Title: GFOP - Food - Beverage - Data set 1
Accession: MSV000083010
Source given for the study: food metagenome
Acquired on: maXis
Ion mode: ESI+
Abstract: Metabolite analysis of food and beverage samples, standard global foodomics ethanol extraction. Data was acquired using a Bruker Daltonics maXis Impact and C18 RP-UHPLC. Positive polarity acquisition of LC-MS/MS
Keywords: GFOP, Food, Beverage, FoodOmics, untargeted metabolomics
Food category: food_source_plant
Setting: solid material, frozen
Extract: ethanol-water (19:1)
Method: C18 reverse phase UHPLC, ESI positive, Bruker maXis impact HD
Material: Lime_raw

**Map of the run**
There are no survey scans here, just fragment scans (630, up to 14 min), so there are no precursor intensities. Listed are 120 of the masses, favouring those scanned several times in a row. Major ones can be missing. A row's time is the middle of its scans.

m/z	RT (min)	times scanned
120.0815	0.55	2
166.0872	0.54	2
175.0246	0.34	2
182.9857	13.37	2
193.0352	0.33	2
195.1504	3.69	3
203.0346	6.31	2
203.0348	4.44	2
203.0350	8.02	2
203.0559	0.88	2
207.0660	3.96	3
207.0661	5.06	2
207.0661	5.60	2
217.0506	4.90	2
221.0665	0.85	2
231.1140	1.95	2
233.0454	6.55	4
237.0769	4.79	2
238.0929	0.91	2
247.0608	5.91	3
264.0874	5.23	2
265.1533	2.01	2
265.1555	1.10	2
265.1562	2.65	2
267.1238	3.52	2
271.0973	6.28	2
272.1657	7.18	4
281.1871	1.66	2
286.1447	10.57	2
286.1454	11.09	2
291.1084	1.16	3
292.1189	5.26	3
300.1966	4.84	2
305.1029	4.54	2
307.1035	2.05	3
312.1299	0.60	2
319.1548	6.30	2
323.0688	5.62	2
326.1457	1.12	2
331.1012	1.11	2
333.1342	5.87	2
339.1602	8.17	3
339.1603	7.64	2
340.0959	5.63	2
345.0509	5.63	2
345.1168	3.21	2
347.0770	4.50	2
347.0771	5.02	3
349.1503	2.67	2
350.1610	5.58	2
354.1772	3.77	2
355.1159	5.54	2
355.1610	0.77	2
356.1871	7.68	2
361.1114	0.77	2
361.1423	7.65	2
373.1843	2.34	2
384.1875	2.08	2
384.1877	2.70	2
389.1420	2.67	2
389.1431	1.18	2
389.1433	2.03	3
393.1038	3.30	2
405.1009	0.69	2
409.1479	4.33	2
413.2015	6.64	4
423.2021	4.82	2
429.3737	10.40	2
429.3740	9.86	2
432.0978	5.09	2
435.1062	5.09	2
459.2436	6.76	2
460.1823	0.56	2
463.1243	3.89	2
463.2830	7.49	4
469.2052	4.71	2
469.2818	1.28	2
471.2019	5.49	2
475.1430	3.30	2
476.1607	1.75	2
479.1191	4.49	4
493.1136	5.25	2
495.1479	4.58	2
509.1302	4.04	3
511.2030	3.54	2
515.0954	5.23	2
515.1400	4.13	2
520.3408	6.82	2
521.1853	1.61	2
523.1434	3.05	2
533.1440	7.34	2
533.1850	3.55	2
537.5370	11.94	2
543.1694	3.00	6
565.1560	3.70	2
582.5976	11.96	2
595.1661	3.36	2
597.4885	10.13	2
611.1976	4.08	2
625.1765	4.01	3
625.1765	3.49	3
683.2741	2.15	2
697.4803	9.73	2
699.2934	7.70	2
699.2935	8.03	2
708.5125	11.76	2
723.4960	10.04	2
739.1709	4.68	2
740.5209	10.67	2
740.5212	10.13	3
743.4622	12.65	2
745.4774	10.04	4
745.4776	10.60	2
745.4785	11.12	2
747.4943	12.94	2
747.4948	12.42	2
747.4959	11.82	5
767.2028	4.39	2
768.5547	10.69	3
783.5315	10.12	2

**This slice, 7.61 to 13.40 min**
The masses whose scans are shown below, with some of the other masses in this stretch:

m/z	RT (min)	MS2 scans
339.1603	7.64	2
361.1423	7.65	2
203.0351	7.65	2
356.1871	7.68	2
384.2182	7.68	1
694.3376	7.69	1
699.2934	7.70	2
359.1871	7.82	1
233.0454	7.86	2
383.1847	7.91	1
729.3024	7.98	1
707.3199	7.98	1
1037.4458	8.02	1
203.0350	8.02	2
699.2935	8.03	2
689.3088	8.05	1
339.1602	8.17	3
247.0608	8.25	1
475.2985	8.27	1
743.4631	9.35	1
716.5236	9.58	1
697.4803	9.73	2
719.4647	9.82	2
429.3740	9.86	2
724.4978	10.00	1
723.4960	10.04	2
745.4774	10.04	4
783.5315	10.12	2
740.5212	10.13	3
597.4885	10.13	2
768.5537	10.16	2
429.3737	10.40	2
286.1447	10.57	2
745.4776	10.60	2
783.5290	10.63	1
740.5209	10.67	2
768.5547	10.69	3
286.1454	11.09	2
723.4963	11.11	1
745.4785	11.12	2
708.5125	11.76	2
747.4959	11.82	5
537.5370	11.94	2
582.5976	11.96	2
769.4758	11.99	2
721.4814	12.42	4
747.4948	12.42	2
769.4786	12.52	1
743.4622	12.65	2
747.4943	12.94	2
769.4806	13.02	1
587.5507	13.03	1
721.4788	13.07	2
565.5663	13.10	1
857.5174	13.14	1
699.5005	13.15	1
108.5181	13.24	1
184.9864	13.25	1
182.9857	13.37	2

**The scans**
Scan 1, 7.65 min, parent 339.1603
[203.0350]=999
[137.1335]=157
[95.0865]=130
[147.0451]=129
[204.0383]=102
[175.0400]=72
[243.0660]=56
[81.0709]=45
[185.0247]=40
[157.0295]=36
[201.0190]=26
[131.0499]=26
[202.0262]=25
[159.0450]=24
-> [M+H]+ of C21H22O4; probably 8-geranyloxypsoralen, CC(C)=CCCC(C)=CCOc1c2occc2cc2ccc(=O)oc12 or a near isomer. (p = 0.71).
Assigned peaks:
81.0709 C6H9+
95.0865 C7H11+
137.1335 C10H17+
147.0451 C9H7O2+
175.0400 C10H7O3+
203.0350 C11H7O4+
243.0660 C14H11O4+
Structure candidates for C21H22O4 [M+H]+, most likely first:
8-geranyloxypsoralen, CC(C)=CCCC(C)=CCOc1c2occc2cc2ccc(=O)oc12 0.26
CC1=C(COc2c3occc3cc3ccc(=O)oc23)CC(C)(C)CC1 0.08
something else 0.66

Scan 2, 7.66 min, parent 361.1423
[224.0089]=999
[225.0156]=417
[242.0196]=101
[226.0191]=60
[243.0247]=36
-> Elutes with scan 1, and together they fit one molecule, C21H22O4, as [M+H]+ there and [M+Na]+ here. Neutral formula C21H22O4 ([M+Na]+); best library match 8-geranyloxypsoralen, SMILES CC(C)=CCCC(C)=CCOc1c2occc2cc2ccc(=O)oc12. No standard was run, so an isomer is possible.
Assigned peaks:
225.0156 C11H6NaO4+

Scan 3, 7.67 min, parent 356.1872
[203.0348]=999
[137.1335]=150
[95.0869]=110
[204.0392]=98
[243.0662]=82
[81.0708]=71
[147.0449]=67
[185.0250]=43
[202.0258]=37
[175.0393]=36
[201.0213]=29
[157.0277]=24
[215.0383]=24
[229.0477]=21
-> Appears at about the same time as scan 1, and together they fit one molecule, C21H22O4, as [M+H]+ there and [M+NH4]+ here. C21H22O4, [M+NH4]+: 8-geranyloxypsoralen or an isomer (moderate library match). CC(C)=CCCC(C)=CCOc1c2occc2cc2ccc(=O)oc12.
Assigned peaks:
81.0708 C6H9+
95.0869 C7H11+
137.1335 C10H17+
147.0449 C9H7O2+
175.0393 C10H7O3+
203.0348 C11H7O4+
243.0662 C14H11O4+

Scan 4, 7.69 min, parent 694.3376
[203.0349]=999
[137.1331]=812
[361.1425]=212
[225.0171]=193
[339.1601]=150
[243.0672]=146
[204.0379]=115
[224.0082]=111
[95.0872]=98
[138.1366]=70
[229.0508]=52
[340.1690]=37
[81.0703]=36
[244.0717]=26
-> Appears at about the same time as scan 1, and together they fit one molecule, C21H22O4, as [M+H]+ there and [2M+NH4]+ here. [2M+NH4]+ of C21H22O4; best candidate, uncertain: 8-geranyloxypsoralen, CC(C)=CCCC(C)=CCOc1c2occc2cc2ccc(=O)oc12. Another ion of the same compound would help confirm this. (p = 0.52).
Assigned peaks:
137.1331 C10H17+
203.0349 C11H7O4+
229.0508 C13H9O4+
243.0672 C14H11O4+
339.1601 C21H23O4+

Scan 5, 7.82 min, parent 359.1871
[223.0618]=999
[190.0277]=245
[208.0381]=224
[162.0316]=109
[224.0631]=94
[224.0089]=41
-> Tentative formulas, best first: C21H27O5+ 0.78; C22H23N4O+ 0.10. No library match.

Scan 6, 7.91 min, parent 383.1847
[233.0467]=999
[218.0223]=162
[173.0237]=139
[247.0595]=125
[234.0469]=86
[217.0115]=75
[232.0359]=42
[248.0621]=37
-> Tentative composition C21H28NaO5+. (p = 0.66).
Assigned peaks:
217.0115 C9H6NaO5+
233.0467 C12H9O5+
247.0595 C11H12NaO5+

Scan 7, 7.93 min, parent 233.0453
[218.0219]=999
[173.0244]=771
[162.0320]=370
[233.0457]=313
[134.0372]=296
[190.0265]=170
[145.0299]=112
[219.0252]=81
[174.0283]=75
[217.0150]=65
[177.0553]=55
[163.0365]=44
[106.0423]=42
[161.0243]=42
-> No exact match. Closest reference: methoxsalen, COc1c2occc2cc2ccc(=O)oc12 ([M+H]+ 217.0495), shifted by +15.9949 (+O). So [M+H]+ of C12H8O5. Treat the relationship as a lead only.
Assigned peaks:
134.0372 C8H6O2+•
145.0299 C9H5O2+
161.0243 C9H5O3+
162.0320 C9H6O3+•
177.0553 C10H9O3+
190.0265 C10H6O4+•
218.0219 C11H6O5+•
233.0457 C12H9O5+ (precursor)

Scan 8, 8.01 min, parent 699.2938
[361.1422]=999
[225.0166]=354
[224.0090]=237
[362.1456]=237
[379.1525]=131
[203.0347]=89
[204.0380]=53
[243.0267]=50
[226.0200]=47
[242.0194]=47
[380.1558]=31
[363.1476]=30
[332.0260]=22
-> Ion formula C42H44NaO8+; adduct and structure open. (p = 0.98). Class: Prenol lipids.
Assigned peaks:
203.0347 C11H7O4+
225.0166 C11H6NaO4+
243.0267 C11H8NaO5+
361.1422 C21H22NaO4+

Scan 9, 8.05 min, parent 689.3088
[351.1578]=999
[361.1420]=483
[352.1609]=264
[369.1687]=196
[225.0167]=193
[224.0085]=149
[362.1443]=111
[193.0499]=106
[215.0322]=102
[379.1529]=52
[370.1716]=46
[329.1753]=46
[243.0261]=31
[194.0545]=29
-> Tentative formulas, best first: C39H49N2O5S2+ 0.18. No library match.

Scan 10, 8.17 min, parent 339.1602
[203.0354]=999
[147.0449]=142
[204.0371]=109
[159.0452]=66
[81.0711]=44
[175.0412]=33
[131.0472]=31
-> C21H22O4, seen as [M+H]+. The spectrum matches Bergamottin, CC(C)=CCCC(C)=CCOc1c2ccoc2cc2oc(=O)ccc12 (MSI level 2).
Assigned peaks:
81.0711 C6H9+
147.0449 C9H7O2+
159.0452 C10H7O2+
203.0354 C11H7O4+ (piece *Oc1c2ccoc2cc2oc(=O)ccc12)

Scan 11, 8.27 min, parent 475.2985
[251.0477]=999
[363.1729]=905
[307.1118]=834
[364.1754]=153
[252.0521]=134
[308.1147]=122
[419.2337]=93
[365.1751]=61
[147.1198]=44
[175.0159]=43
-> Likely formula C28H43O4P ([M+H]+, ion C28H44O4P+). (p = 0.90).
Assigned peaks:
175.0159 C6H8O4P+
251.0477 C12H12O4P+
307.1118 C16H20O4P+
363.1729 C20H28O4P+

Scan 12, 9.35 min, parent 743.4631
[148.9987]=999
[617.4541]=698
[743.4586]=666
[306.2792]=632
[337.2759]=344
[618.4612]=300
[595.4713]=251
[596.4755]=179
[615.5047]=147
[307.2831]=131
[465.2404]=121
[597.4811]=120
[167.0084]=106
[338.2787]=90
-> No confident formula. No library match.

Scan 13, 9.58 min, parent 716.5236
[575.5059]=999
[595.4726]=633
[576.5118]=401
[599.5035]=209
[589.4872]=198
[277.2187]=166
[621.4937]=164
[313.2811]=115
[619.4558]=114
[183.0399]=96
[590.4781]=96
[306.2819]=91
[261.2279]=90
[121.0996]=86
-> Level 3: PE 34:2 | C39H74NO8P | [M+H]+.
Assigned peaks:
277.2187 C18H29O2+
306.2819 C20H36NO+
575.5059 C37H67O4+
589.4872 C37H65O5+
595.4726 C32H68O7P+
619.4558 C37H64O5P+
621.4937 C37H68NO4P+•

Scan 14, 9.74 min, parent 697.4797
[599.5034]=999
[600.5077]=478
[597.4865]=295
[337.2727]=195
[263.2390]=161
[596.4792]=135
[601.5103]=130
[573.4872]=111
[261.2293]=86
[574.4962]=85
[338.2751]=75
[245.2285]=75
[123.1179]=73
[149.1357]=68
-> A weak lead: PA 36:4, C39H69O8P, [M+H]+. (p = 0.51).
Assigned peaks:
123.1179 C9H15+
245.2285 C18H29+
263.2390 C18H31O+
573.4872 C37H65O4+
596.4792 C39H64O4+•
599.5034 C39H67O4+

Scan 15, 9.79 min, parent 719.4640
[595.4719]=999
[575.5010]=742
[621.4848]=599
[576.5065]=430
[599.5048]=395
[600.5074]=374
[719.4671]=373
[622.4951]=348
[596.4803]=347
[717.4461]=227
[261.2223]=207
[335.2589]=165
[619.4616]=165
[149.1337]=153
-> Likely formula C39H69O8P ([M+Na]+, ion C39H69NaO8P+). (p = 0.85).
Assigned peaks:
149.1337 C11H17+
261.2223 C18H29O+
595.4719 C37H64NaO4+
596.4803 C37H65NaO4+•
599.5048 C37H68NaO4+
621.4848 C39H66NaO4+
622.4951 C39H67NaO4+•
719.4671 C39H69NaO8P+ (precursor)

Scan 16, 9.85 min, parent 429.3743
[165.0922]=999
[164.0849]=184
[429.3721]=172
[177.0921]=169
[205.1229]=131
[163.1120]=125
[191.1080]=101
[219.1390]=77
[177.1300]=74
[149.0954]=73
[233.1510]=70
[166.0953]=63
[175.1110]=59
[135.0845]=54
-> Likely formula C29H48O2 ([M+H]+, ion C29H49O2+). (p = 0.73).
Assigned peaks:
163.1120 C11H15O+
164.0849 C10H12O2+•
165.0922 C10H13O2+
177.0921 C11H13O2+
191.1080 C12H15O2+
205.1229 C13H17O2+
219.1390 C14H19O2+
429.3721 C29H49O2+ (precursor)

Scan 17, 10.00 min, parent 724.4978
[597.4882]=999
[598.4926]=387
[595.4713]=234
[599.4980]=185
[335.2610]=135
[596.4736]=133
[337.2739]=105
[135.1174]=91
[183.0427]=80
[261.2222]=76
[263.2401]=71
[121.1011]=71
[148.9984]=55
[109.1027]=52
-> Tentative composition C39H73NaO8P+. What was isolated is the M+1 isotope of that ion. (p = 0.58)

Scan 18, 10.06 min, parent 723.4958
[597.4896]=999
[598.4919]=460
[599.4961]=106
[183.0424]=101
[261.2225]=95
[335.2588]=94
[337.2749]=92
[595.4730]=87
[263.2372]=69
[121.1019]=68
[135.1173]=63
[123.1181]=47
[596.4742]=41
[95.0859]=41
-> Likely formula C41H71O8P ([M+H]+, ion C41H72O8P+).

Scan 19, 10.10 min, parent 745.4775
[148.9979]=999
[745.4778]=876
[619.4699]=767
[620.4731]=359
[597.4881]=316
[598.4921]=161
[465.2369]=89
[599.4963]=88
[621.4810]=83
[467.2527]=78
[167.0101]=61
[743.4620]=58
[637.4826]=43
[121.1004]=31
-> Elutes with scan 18, and together they fit one molecule, C41H71O8P, as [M+H]+ there and [M+Na]+ here. So this ion is probably C41H71NaO8P+.
Assigned peaks:
148.9979 C2H7NaO4P+
467.2527 C23H41NaO6P+
745.4778 C41H71NaO8P+ (precursor)

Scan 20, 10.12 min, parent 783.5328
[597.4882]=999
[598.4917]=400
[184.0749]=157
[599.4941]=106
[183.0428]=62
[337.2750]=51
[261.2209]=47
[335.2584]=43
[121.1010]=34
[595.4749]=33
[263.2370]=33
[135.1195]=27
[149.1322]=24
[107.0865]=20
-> Tentative composition C45H77NaO7P+. Another ion of the same compound would help confirm this. (p = 0.87).
Assigned peaks:
261.2209 C16H30NaO+

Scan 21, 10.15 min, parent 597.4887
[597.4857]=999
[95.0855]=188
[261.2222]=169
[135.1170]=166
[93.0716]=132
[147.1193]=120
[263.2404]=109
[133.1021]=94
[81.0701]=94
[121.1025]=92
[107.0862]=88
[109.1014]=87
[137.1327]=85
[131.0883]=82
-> Low-mass fragments fit 137.1327 C10H17+, 135.1170 C10H15+, 133.1021 C10H13+, 121.1025 C9H13+, 109.1014 C8H13+, 107.0862 C8H11+, 95.0855 C7H11+, 81.0701 C6H9+. No confident formula. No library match.

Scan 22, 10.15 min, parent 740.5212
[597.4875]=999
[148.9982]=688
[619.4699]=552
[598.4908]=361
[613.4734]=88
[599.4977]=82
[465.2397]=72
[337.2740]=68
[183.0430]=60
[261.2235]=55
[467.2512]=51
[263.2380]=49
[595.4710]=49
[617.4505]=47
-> Tentative composition C41H75NO8P+. (p = 0.88).
Assigned peaks:
183.0430 C5H12O5P+
261.2235 C18H29O+
263.2380 C18H31O+
337.2740 C21H37O3+
595.4710 C32H68O7P+
619.4699 C34H68O7P+

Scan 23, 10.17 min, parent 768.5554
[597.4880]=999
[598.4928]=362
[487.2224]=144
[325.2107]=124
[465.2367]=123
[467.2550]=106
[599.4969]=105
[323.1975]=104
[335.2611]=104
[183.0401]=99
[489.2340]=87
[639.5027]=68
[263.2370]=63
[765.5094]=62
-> Tentative composition C43H79NO8P+. (p = 0.86).
Assigned peaks:
263.2370 C18H31O+
335.2611 C21H35O3+

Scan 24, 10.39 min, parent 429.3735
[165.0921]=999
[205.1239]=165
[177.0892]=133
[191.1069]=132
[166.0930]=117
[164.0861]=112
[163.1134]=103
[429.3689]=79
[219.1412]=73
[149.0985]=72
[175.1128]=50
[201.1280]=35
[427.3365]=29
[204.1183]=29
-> Ion formula C29H49O2+; adduct and structure open. (p = 0.98).
Assigned peaks:
163.1134 C11H15O+
165.0921 C10H13O2+
175.1128 C12H15O+
191.1069 C12H15O2+
205.1239 C13H17O2+
Structure candidates for C29H48O2 [M+H]+, most likely first:
Cc1c(C)c2c(c(C)c1O)CCC(C)(C=CCC(C)CCCC(C)CCCC(C)C)O2 0.26
something else 0.74

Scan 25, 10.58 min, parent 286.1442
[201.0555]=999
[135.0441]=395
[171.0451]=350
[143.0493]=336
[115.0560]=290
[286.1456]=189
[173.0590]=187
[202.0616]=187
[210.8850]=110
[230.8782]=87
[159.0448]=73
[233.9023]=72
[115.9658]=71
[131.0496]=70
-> Ion formula C17H20NO3+; adduct and structure open. A better scan would help confirm this. (p = 0.97).
Assigned peaks:
131.0496 C9H7O+
135.0441 C8H7O2+
143.0493 C10H7O+
159.0448 C10H7O2+
171.0451 C11H7O2+
201.0555 C12H9O3+
286.1456 C17H20NO3+ (precursor)

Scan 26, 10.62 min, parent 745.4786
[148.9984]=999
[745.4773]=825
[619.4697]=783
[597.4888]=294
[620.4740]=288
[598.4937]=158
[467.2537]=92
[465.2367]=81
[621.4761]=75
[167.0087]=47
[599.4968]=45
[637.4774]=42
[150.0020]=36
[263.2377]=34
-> Likely formula C41H71O8P ([M+Na]+, ion C41H71NaO8P+). (p = 0.95).
Assigned peaks:
148.9984 C2H7NaO4P+
167.0087 C2H9NaO5P+
467.2537 C23H41NaO6P+
637.4774 C39H67NaO3P+
745.4773 C41H71NaO8P+ (precursor)

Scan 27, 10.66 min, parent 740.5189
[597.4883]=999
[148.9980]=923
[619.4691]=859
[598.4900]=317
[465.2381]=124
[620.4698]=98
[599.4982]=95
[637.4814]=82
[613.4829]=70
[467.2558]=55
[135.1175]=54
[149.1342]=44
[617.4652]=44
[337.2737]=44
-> Comes out with scan 26, and together they fit one molecule, C41H71O8P, as [M+Na]+ there and [M+NH4]+ here. That would make the ion C41H75NO8P+.
Assigned peaks:
135.1175 C10H15+
149.1342 C11H17+
337.2737 C21H37O3+
467.2558 C25H40O6P+
619.4691 C34H68O7P+
637.4814 C34H70O8P+

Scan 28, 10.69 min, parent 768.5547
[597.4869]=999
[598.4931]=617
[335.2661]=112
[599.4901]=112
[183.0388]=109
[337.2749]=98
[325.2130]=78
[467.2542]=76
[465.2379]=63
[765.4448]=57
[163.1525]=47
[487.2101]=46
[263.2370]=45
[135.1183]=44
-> Tentative composition C43H79NO8P+. (p = 0.78).
Assigned peaks:
135.1183 C10H15+
263.2370 C18H31O+
337.2749 C21H37O3+

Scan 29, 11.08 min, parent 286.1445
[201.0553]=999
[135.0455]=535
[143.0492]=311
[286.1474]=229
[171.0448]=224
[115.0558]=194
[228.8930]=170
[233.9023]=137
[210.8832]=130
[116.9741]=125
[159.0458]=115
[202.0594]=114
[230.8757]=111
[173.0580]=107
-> Ion formula C17H20NO3+; adduct and structure open. (p = 1.00). Class: Benzodioxoles.
Assigned peaks:
115.0558 C9H7+
135.0455 C8H7O2+
143.0492 C10H7O+
159.0458 C10H7O2+
171.0448 C11H7O2+
201.0553 C12H9O3+
286.1474 C17H20NO3+ (precursor)

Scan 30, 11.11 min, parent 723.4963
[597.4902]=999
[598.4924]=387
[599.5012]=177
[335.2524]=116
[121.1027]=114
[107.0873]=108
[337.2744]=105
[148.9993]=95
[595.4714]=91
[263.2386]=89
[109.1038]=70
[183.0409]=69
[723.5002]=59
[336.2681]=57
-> Likely formula C41H71O8P ([M+H]+, ion C41H72O8P+). (p = 0.96).
Assigned peaks:
121.1027 C9H13+
263.2386 C18H31O+
337.2744 C21H37O3+
723.5002 C41H72O8P+ (precursor)

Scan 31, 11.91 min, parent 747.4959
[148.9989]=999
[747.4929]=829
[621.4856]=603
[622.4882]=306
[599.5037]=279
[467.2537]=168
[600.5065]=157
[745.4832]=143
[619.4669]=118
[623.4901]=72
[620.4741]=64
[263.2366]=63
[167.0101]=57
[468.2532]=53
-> Tentatively CCCCCC=CCC=CCCCCCCCC(=O)OCC(COP(=O)(O)OCC)OC(=O)CCCCCCCC=CCC=CCCCCC or a related isomer (C41H73O8P, [M+Na]+). (p = 0.52).
Assigned peaks:
148.9989 C2H7NaO4P+
467.2537 C23H41NaO6P+
747.4929 C41H73NaO8P+ (precursor)

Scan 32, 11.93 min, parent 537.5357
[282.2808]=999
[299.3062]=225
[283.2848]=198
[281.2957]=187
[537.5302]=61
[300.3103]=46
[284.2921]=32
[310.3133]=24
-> Tentatively N-[2-(hexadecanoylamino)ethyl]hexadecanamide, CCCCCCCCCCCCCCCC(=O)NCCNC(=O)CCCCCCCCCCCCCCC or a related isomer (C34H68N2O2, [M+H]+). (p = 0.68).
Assigned peaks:
281.2957 C18H37N2+
282.2808 C18H36NO+
299.3062 C18H39N2O+

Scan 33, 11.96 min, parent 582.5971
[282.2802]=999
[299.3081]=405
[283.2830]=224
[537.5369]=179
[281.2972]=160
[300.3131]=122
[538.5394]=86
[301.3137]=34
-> [M+NH4]+ of C36H72N2O2; probably N-[2-(hexadecanoylamino)ethyl]octadecanamide, CCCCCCCCCCCCCCCCCC(=O)NCCNC(=O)CCCCCCCCCCCCCCC or a near isomer. (p = 0.71).
Assigned peaks:
281.2972 C18H37N2+
282.2802 C18H36NO+
299.3081 C18H39N2O+
537.5369 C34H69N2O2+

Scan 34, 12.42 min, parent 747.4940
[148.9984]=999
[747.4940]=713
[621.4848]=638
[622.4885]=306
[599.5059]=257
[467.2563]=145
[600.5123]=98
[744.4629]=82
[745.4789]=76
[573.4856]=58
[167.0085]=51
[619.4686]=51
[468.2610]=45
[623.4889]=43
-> Tentatively CCCCCC=CCC=CCCCCCCCC(=O)OCC(COP(=O)(O)OCC)OC(=O)CCCCCCCC=CCC=CCCCCC or a related isomer (C41H73O8P, [M+Na]+). (p = 0.52). Class: Glycerophospholipids.
Assigned peaks:
148.9984 C2H7NaO4P+
167.0085 C2H9NaO5P+
747.4940 C41H73NaO8P+ (precursor)

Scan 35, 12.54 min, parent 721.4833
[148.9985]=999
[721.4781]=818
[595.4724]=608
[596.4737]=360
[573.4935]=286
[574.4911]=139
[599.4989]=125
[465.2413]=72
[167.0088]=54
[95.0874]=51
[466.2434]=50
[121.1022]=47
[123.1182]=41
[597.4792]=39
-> Likely formula C39H71O8P ([M+Na]+, ion C39H71NaO8P+). (p = 0.98). Class: Glycerophospholipids.
Assigned peaks:
121.1022 C9H13+
123.1182 C9H15+
148.9985 C2H7NaO4P+
167.0088 C2H9NaO5P+
465.2413 C23H39NaO6P+
573.4935 C37H65O4+
721.4781 C39H71NaO8P+ (precursor)

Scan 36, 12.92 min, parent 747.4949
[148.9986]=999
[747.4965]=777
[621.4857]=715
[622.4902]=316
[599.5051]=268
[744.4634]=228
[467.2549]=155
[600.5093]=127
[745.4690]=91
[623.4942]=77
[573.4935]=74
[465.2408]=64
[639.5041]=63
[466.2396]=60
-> Tentatively CCCCCC=CCC=CCCCCCCCC(=O)OCC(COP(=O)(O)OCC)OC(=O)CCCCCCCC=CCC=CCCCCC or a related isomer (C41H73O8P, [M+Na]+). (p = 0.51).
Assigned peaks:
148.9986 C2H7NaO4P+
467.2549 C23H41NaO6P+
573.4935 C37H65O4+
639.5041 C41H67O5+
747.4965 C41H73NaO8P+ (precursor)

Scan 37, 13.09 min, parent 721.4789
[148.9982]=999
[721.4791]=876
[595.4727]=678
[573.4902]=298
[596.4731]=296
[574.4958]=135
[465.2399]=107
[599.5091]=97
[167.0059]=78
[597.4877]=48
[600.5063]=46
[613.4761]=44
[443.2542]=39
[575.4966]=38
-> Likely formula C39H71O8P ([M+Na]+, ion C39H71NaO8P+). (p = 0.98).
Assigned peaks:
148.9982 C2H7NaO4P+
465.2399 C23H39NaO6P+
597.4877 C37H66NaO4+
613.4761 C37H67NaO3P+
721.4791 C39H71NaO8P+ (precursor)

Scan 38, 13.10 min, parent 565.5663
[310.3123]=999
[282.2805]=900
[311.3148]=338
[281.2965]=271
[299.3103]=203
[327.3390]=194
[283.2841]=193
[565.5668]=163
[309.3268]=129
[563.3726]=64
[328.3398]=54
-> Tentatively N-[2-(hexadecanoylamino)ethyl]octadecanamide, CCCCCCCCCCCCCCCCCC(=O)NCCNC(=O)CCCCCCCCCCCCCCC or a related isomer (C36H72N2O2, [M+H]+). (p = 0.64). Class: Fatty Acyls.
Assigned peaks:
281.2965 C18H37N2+
282.2805 C18H36NO+
309.3268 C20H41N2+
310.3123 C20H40NO+
327.3390 C20H43N2O+
565.5668 C36H73N2O2+ (precursor)

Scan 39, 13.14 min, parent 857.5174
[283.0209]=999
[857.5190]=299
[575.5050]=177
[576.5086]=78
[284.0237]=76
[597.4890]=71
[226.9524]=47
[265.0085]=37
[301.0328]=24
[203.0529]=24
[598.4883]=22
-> Likely formula C43H79O13P ([M+Na]+, ion C43H79NaO13P+). (p = 0.98)

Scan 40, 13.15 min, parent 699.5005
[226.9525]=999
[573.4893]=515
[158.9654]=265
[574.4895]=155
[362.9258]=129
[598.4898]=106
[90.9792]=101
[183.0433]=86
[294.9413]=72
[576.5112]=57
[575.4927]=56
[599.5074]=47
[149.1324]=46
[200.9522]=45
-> Tentative composition C39H72O8P+. Much of the strong signal is not assigned to this ion.

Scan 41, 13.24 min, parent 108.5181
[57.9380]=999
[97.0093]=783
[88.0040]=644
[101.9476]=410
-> Likely inorganic or metal-containing ion. A better scan would help confirm this. (p = 0.75)

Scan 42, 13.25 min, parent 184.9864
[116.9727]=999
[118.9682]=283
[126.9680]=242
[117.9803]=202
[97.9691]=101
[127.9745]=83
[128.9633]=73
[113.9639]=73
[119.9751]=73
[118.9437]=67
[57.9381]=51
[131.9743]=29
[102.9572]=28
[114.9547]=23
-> Likely inorganic or metal-containing ion. (p = 0.80)

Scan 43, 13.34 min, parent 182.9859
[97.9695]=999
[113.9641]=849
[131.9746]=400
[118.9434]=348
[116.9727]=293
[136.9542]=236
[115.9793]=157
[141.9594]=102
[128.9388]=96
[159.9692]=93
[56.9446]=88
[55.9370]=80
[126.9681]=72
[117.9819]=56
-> Likely inorganic or metal-containing ion. (p = 0.80)

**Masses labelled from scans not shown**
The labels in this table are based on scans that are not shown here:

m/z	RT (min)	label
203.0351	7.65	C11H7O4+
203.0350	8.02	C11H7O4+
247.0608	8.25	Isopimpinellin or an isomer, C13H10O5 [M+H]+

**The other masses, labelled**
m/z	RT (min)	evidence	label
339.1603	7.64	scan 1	likely 8-geranyloxypsoralen or an isomer, C21H22O4 [M+H]+
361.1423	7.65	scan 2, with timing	probably [M+Na]+ of the molecule that gives 339.1603 (likely 8-geranyloxypsoralen or an isomer)
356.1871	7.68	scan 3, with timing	probably [M+NH4]+ of the molecule that gives 339.1603 (likely 8-geranyloxypsoralen or an isomer)
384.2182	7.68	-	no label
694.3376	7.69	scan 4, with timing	probably [2M+NH4]+ of the molecule that gives 339.1603 (likely 8-geranyloxypsoralen or an isomer)
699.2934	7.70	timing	probably [2M+Na]+ of the molecule that gives 339.1603 (likely 8-geranyloxypsoralen or an isomer)
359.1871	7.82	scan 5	no label
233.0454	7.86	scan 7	probably C12H8O5 [M+H]+
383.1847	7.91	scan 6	tentatively C21H28NaO5+
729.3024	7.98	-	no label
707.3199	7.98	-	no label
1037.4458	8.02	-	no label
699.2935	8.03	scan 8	C42H44NaO8+
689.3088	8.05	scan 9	no label
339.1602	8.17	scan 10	putatively Bergamottin, C21H22O4 [M+H]+
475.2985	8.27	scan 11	probably C28H43O4P [M+H]+
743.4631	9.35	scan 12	no label
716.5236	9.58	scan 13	PE 34:2, C39H74NO8P [M+H]+
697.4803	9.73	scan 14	tentatively PA 36:4, C39H69O8P [M+H]+
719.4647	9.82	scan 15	probably C39H69O8P [M+Na]+
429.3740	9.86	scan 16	probably C29H48O2 [M+H]+
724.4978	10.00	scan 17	perhaps an isotope peak of C39H73NaO8P+
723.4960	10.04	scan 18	probably C41H71O8P [M+H]+
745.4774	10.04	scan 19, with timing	probably [M+Na]+ of the molecule that gives 723.4960 (C41H71O8P)
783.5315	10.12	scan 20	tentatively C45H77NaO7P+
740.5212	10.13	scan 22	tentatively C41H75NO8P+
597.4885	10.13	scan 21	no label
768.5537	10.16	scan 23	tentatively C43H79NO8P+
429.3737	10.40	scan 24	C29H49O2+
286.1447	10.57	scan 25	probably C17H20NO3+
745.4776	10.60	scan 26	probably C41H71O8P [M+Na]+
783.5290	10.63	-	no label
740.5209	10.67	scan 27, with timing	probably [M+NH4]+ of the molecule that gives 745.4776 (C41H71O8P)
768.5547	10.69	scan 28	tentatively C43H79NO8P+
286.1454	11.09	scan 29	C17H20NO3+
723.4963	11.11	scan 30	probably C41H71O8P [M+H]+
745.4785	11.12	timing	probably [M+Na]+ of the molecule that gives 723.4963 (C41H71O8P)
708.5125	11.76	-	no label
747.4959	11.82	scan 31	tentatively CCCCCC=CCC=CCCCCCCCC(=O)OCC(COP(=O)(O)OCC)OC(=O)CCCCCCCC=CCC=CCCCCC or an isomer, C41H73O8P [M+Na]+
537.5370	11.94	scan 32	tentatively N-[2-(hexadecanoylamino)ethyl]hexadecanamide or an isomer, C34H68N2O2 [M+H]+, usually a lab contaminant
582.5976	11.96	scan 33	likely N-[2-(hexadecanoylamino)ethyl]octadecanamide or an isomer, C36H72N2O2 [M+NH4]+, usually a lab contaminant
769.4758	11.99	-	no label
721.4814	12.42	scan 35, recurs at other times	probably C39H71O8P [M+Na]+ (perhaps background, or a peak's tail)
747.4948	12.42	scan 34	tentatively CCCCCC=CCC=CCCCCCCCC(=O)OCC(COP(=O)(O)OCC)OC(=O)CCCCCCCC=CCC=CCCCCC or an isomer, C41H73O8P [M+Na]+
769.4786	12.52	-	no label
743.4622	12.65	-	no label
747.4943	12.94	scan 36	tentatively CCCCCC=CCC=CCCCCCCCC(=O)OCC(COP(=O)(O)OCC)OC(=O)CCCCCCCC=CCC=CCCCCC or an isomer, C41H73O8P [M+Na]+
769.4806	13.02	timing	probably [M+2Na-H]+ of the molecule that gives 747.4943 (C41H73O8P)
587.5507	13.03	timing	probably [M+Na]+ of the molecule that gives 565.5663 (tentatively N-[2-(hexadecanoylamino)ethyl]octadecanamide or an isomer), usually a lab contaminant
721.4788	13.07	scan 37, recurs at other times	probably C39H71O8P [M+Na]+ (perhaps background, or a peak's tail)
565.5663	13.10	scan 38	tentatively N-[2-(hexadecanoylamino)ethyl]octadecanamide or an isomer, C36H72N2O2 [M+H]+, usually a lab contaminant
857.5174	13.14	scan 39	probably C43H79O13P [M+Na]+
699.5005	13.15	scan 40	tentatively C39H72O8P+ (the spectrum may be mixed)
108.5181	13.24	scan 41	probably an inorganic or metal-containing ion
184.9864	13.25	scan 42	probably an inorganic or metal-containing ion
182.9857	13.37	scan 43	probably an inorganic or metal-containing ion

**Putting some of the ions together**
- At 7.64 min, 5 masses probably come from one molecule, likely 8-geranyloxypsoralen or an isomer (C21H22O4): 339.1603 [M+H]+, 361.1423 [M+Na]+, 356.1871 [M+NH4]+, 699.2934 [2M+Na]+ and 694.3376 [2M+NH4]+.
- At 10.04 min, 2 masses probably come from one molecule, C41H71O8P: 723.4960 [M+H]+ and 745.4774 [M+Na]+.
- At 10.60 min, 2 masses probably come from one molecule, C41H71O8P: 745.4776 [M+Na]+ and 740.5209 [M+NH4]+.
- At 11.11 min, 2 masses probably come from one molecule, C41H71O8P: 723.4963 [M+H]+ and 745.4785 [M+Na]+.
- At 12.94 min, 2 masses probably come from one molecule, tentatively CCCCCC=CCC=CCCCCCCCC(=O)OCC(COP(=O)(O)OCC)OC(=O)CCCCCCCC=CCC=CCCCCC or an isomer (C41H73O8P): 747.4943 [M+Na]+ and 769.4806 [M+2Na-H]+.
- At 13.10 min, 2 masses probably come from one molecule, tentatively N-[2-(hexadecanoylamino)ethyl]octadecanamide or an isomer (C36H72N2O2), usually a lab contaminant: 565.5663 [M+H]+ and 587.5507 [M+Na]+.